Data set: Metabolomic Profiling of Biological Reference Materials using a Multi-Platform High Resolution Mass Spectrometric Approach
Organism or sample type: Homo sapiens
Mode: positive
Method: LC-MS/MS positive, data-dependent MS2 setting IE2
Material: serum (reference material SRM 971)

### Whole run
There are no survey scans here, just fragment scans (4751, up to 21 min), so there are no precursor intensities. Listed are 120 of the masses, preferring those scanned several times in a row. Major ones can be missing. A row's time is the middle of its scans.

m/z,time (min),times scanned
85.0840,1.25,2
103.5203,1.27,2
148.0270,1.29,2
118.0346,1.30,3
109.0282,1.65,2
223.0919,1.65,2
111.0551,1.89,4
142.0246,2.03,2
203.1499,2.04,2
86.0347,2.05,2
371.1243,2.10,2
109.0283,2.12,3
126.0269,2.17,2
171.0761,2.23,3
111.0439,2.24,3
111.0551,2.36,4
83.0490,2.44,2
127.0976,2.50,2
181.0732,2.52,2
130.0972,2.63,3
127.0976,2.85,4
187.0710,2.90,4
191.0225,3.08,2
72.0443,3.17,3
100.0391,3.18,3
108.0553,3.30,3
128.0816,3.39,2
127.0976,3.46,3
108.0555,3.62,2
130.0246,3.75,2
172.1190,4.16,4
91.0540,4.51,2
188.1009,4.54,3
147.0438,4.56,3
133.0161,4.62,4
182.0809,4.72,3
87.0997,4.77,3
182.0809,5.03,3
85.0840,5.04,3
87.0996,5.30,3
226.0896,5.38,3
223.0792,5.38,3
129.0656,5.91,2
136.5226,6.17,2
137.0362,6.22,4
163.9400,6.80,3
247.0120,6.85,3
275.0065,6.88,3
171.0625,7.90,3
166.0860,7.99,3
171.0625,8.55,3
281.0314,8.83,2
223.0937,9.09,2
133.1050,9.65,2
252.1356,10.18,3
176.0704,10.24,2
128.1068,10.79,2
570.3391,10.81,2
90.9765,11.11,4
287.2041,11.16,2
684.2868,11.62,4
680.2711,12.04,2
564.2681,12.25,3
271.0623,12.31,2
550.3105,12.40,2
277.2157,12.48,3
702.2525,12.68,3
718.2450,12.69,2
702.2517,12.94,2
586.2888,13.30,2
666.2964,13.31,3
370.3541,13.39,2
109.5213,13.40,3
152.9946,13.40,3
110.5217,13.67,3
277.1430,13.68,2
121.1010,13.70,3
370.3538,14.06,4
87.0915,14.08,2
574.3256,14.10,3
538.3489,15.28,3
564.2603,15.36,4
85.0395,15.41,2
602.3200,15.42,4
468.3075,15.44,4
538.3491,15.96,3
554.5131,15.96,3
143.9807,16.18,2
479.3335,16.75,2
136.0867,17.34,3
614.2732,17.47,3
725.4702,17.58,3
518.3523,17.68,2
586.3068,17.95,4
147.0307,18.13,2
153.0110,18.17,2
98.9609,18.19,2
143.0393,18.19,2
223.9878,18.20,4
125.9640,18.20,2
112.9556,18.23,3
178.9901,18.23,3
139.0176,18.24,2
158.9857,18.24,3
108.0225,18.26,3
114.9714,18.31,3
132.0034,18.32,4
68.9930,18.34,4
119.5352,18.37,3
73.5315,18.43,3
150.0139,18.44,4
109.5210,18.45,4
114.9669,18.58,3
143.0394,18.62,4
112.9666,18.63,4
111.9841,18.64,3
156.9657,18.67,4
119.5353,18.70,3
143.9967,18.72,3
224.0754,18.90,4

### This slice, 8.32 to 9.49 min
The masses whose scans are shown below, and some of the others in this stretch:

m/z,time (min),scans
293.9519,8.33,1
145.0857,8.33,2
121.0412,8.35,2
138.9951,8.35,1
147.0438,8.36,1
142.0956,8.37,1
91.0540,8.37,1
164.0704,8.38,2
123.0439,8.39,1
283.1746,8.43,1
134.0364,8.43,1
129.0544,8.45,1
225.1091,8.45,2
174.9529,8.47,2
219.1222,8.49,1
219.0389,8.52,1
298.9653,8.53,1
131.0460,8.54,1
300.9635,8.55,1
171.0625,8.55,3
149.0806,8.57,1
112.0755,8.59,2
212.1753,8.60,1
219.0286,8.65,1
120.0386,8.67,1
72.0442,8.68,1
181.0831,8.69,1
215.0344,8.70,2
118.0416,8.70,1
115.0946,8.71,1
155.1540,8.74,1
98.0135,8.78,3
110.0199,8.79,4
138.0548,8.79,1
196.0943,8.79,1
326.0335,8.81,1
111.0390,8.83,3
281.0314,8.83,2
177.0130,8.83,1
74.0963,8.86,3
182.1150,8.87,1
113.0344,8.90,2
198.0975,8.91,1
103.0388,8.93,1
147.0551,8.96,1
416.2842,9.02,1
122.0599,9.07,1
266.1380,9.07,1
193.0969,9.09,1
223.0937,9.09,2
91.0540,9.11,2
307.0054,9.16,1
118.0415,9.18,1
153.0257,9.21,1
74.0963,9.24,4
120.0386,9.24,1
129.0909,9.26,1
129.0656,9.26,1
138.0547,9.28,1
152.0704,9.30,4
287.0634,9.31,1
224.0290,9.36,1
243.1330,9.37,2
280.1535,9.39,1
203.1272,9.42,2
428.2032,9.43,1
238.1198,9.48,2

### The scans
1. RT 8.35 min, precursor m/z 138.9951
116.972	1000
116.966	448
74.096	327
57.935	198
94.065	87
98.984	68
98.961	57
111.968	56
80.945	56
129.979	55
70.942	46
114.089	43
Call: Reads as inorganic or metal-containing ion. (p = 0.80)

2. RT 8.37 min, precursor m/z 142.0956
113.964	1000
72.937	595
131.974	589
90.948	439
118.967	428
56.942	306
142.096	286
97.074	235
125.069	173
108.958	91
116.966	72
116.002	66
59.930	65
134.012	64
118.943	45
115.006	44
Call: Reads as inorganic or metal-containing ion. (p = 0.80)

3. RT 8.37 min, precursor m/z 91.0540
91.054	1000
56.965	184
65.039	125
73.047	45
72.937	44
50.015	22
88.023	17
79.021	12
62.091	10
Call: Best ion formula, uncertain: C7H7+.

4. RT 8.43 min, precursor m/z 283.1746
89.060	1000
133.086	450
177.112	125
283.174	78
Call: [M+H]+ of C12H26O7, probably Hexaethylene glycol, OCCOCCOCCOCCOCCOCCO. (p = 0.83). Likely class: Organooxygen compounds.
Chance of each structure for C12H26O7 [M+H]+: 83% Hexaethylene glycol, OCCOCCOCCOCCOCCOCCO; 17% something else
Assigned peaks: 89.060 C4H9O2+ from *CCOCCO; 133.086 C6H13O3+ from *CCOCCOCCO; 177.112 C8H17O4+ from *CCOCCOCCOCCO; 283.174 C12H27O7+ precursor

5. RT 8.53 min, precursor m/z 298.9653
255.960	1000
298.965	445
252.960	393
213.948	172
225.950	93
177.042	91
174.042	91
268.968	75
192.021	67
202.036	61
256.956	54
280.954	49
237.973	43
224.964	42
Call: Best ion formula, uncertain: C10H8BrN2O4+. (p = 0.85).
Assigned peaks: 225.950 C8H5BrNO2+ (loss of C2H3NO2); 252.960 C9H6BrN2O2+ (loss of CH2O2); 255.960 C9H7BrNO3+ (loss of HNCO); 256.956 C8H6BrN2O3+ (loss of C2H2O); 280.954 C10H6BrN2O3+ (loss of H2O); 298.965 C10H8BrN2O4+ precursor

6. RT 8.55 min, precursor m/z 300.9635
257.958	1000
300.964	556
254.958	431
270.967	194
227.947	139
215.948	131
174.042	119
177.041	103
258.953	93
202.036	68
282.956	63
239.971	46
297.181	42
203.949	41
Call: Best ion formula, uncertain: C10H10BrN2O2S+. (p = 0.79).
Assigned peaks: 174.042 C9H6N2O2+•; 215.948 C7H7BrNS+ (loss of C3H3NO2); 227.947 C8H7BrNS+ (loss of C2H3NO2); 254.958 C9H8BrN2S+ (loss of CH2O2); 257.958 C9H9BrNOS+ (loss of HNCO); 258.953 C8H8BrN2OS+ (loss of C2H2O); 300.964 C10H10BrN2O2S+ precursor

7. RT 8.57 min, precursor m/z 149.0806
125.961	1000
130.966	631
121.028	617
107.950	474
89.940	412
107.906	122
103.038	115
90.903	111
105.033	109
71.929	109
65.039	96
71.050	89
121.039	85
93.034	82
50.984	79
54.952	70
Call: Best ion formula, uncertain: C6H13O4+. A better scan would help confirm this.

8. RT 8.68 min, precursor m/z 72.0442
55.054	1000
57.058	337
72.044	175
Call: Best ion formula, uncertain: C3H6NO+. May be an in-source fragment.

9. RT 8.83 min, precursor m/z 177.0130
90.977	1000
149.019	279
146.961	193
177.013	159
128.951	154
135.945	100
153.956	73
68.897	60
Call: Reads as inorganic or metal-containing ion. (p = 0.80)

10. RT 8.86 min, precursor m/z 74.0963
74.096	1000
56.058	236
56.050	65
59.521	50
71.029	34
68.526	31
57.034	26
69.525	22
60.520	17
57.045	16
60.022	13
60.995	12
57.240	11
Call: Best ion formula, uncertain: C4H12N+.

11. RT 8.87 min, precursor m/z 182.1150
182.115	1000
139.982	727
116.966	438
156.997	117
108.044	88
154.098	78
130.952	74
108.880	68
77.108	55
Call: Best ion formula, uncertain: C8H17NNaO2+. Another ion of the same compound would help confirm this.

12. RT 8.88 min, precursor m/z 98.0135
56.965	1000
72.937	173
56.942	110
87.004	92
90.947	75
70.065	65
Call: Reads as inorganic or metal-containing ion. (p = 0.80)

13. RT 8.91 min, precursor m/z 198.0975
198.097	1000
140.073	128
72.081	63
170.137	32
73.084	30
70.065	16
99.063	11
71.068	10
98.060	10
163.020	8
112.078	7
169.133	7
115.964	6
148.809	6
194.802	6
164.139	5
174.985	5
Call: Not annotated.

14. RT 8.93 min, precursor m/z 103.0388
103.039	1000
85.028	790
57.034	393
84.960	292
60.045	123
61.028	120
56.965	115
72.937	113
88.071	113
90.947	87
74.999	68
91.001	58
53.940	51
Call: C4H7O3+; most likely C4H6O3 as [M+H]+. No structure assigned. (p = 0.96).
Chance of each structure for C4H6O3 [M+H]+: 9% Acetoacetic acid, CC(=O)CC(=O)O; 6% O=C1CC(O)CO1; 5% 3,4-dihydroxybut-3-en-2-one, CC(=O)C(O)=CO; 80% something else
Assigned peaks: 57.034 C3H5O+ (loss of CH2O2); 61.028 C2H5O2+ (loss of C2H2O); 85.028 C4H5O2+ (loss of H2O); 103.039 C4H7O3+ precursor

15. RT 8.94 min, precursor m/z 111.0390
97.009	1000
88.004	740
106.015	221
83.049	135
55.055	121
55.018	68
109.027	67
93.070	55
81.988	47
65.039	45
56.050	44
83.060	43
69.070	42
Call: No annotation.

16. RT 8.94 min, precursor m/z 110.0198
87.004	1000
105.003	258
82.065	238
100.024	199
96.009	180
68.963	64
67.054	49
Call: Reads as inorganic or metal-containing ion. A better scan would help confirm this. (p = 0.90)

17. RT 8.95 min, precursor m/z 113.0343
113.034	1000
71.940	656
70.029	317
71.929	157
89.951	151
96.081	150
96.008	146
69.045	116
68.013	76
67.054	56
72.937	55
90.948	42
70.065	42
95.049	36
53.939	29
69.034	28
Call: C4H5N2O2+; most likely C4H4N2O2 as [M+H]+. No structure assigned.

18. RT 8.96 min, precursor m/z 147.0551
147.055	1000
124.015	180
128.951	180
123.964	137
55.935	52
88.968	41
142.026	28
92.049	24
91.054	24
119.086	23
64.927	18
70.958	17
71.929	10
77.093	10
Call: Best ion formula, uncertain: C8H7N2O+. This spectrum alone may not be enough to confirm it.

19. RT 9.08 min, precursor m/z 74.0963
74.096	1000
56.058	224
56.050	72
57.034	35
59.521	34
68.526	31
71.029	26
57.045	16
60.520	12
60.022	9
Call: Best ion formula, uncertain: C4H12N+.

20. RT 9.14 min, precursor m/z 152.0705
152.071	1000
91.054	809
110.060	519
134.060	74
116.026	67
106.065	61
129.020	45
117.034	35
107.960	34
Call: Ion formula C8H10NO2+; adduct and structure open. (p = 1.00).
Assigned peaks: 91.054 C7H7+ (loss of CH3NO2); 106.065 C7H8N+ (loss of CH2O2); 110.060 C6H8NO+ (loss of C2H2O); 134.060 C8H8NO+ (loss of H2O); 152.071 C8H10NO2+ precursor

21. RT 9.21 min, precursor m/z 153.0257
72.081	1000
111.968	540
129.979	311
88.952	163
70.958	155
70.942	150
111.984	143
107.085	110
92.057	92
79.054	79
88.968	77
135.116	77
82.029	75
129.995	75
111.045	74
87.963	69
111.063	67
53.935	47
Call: Reads as inorganic or metal-containing ion. (p = 0.80)

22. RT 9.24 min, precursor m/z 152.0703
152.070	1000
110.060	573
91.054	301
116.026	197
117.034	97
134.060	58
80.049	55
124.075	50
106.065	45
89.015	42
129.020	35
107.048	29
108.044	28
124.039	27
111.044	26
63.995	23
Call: Ion formula C8H10NO2+; adduct and structure open. (p = 1.00).
Assigned peaks: 80.049 C5H6N+ (loss of C3H4O2); 91.054 C7H7+ (loss of CH3NO2); 106.065 C7H8N+ (loss of CH2O2); 107.048 C7H7O+ (loss of CH3NO); 108.044 C6H6NO+ (loss of C2H4O); 110.060 C6H8NO+ (loss of C2H2O); 111.044 C6H7O2+ (loss of C2H3N); 117.034 C8H5O+ (loss of H2O + NH3); 124.039 C6H6NO2+ (loss of C2H4); 124.075 C7H10NO+ (loss of CO); 134.060 C8H8NO+ (loss of H2O); 152.070 C8H10NO2+ precursor

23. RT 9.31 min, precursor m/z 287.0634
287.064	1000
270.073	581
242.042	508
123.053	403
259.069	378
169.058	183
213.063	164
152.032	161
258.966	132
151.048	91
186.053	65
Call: Neutral losses: CO to 259.069, CH3NO to 242.042, C2H2O3 to 213.063.

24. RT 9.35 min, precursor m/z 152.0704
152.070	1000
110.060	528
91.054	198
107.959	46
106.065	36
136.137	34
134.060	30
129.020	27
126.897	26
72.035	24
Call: Ion formula C8H10NO2+; adduct and structure open. (p = 1.00).
Assigned peaks: 91.054 C7H7+ (loss of CH3NO2); 106.065 C7H8N+ (loss of CH2O2); 110.060 C6H8NO+ (loss of C2H2O); 134.060 C8H8NO+ (loss of H2O); 152.070 C8H10NO2+ precursor

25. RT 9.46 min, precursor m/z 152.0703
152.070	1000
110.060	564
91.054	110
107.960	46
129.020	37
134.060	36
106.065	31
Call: Ion formula C8H10NO2+; adduct and structure open. (p = 1.00).
Assigned peaks: 91.054 C7H7+ (loss of CH3NO2); 106.065 C7H8N+ (loss of CH2O2); 110.060 C6H8NO+ (loss of C2H2O); 134.060 C8H8NO+ (loss of H2O); 152.070 C8H10NO2+ precursor

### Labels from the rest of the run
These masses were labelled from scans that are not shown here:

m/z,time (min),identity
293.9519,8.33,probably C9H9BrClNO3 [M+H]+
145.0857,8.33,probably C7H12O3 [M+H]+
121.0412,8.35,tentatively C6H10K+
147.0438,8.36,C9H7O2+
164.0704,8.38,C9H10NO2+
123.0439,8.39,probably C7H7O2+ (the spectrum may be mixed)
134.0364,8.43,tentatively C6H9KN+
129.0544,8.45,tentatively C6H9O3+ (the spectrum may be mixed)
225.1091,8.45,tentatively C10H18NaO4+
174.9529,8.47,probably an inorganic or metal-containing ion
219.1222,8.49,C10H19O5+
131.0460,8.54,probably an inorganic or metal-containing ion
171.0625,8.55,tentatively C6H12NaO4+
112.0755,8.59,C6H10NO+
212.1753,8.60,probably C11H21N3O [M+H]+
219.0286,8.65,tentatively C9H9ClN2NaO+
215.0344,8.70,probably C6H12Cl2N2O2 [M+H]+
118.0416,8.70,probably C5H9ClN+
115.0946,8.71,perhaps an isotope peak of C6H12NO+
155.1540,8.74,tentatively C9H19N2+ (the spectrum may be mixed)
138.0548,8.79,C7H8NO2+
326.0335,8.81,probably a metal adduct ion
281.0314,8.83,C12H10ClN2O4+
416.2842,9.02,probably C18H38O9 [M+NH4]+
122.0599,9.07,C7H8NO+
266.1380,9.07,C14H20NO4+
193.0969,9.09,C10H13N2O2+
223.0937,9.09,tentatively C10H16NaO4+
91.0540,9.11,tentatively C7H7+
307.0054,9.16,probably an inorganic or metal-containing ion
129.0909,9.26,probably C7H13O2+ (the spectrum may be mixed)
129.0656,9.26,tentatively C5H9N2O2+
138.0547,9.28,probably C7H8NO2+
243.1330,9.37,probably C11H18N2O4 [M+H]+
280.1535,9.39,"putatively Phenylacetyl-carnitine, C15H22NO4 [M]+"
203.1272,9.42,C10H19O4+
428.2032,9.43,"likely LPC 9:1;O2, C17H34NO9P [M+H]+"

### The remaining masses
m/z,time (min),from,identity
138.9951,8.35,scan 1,probably an inorganic or metal-containing ion
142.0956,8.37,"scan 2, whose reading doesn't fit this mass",not assigned
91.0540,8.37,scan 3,tentatively C7H7+
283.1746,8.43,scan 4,"likely Hexaethylene glycol, C12H26O7 [M+H]+, usually a lab contaminant"
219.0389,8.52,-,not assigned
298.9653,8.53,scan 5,tentatively C10H8BrN2O4+
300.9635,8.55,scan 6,tentatively C10H10BrN2O2S+
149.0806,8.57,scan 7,tentatively C6H13O4+
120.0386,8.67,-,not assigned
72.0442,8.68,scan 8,tentatively C3H6NO+
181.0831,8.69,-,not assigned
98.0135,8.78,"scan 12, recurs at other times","probably an inorganic or metal-containing ion (perhaps background, or a peak's tail)"
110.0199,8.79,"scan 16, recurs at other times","probably an inorganic or metal-containing ion (perhaps background, or a peak's tail)"
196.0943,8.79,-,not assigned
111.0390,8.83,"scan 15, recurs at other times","not assigned (perhaps background, or a peak's tail)"
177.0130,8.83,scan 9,probably an inorganic or metal-containing ion
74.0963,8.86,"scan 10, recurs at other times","tentatively C4H12N+ (perhaps background, or a peak's tail)"
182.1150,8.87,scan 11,tentatively C8H17NNaO2+
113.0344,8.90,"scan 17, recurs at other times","probably C4H4N2O2 [M+H]+ (perhaps background, or a peak's tail)"
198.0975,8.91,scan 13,not assigned
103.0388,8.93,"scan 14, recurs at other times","probably C4H6O3 [M+H]+ (perhaps background, or a peak's tail)"
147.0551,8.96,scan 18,tentatively C8H7N2O+
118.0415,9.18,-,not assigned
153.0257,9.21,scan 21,probably an inorganic or metal-containing ion
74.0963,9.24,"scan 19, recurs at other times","tentatively C4H12N+ (perhaps background, or a peak's tail)"
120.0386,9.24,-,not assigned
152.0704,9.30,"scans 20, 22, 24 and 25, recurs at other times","C8H10NO2+ (perhaps background, or a peak's tail)"
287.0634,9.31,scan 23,not assigned
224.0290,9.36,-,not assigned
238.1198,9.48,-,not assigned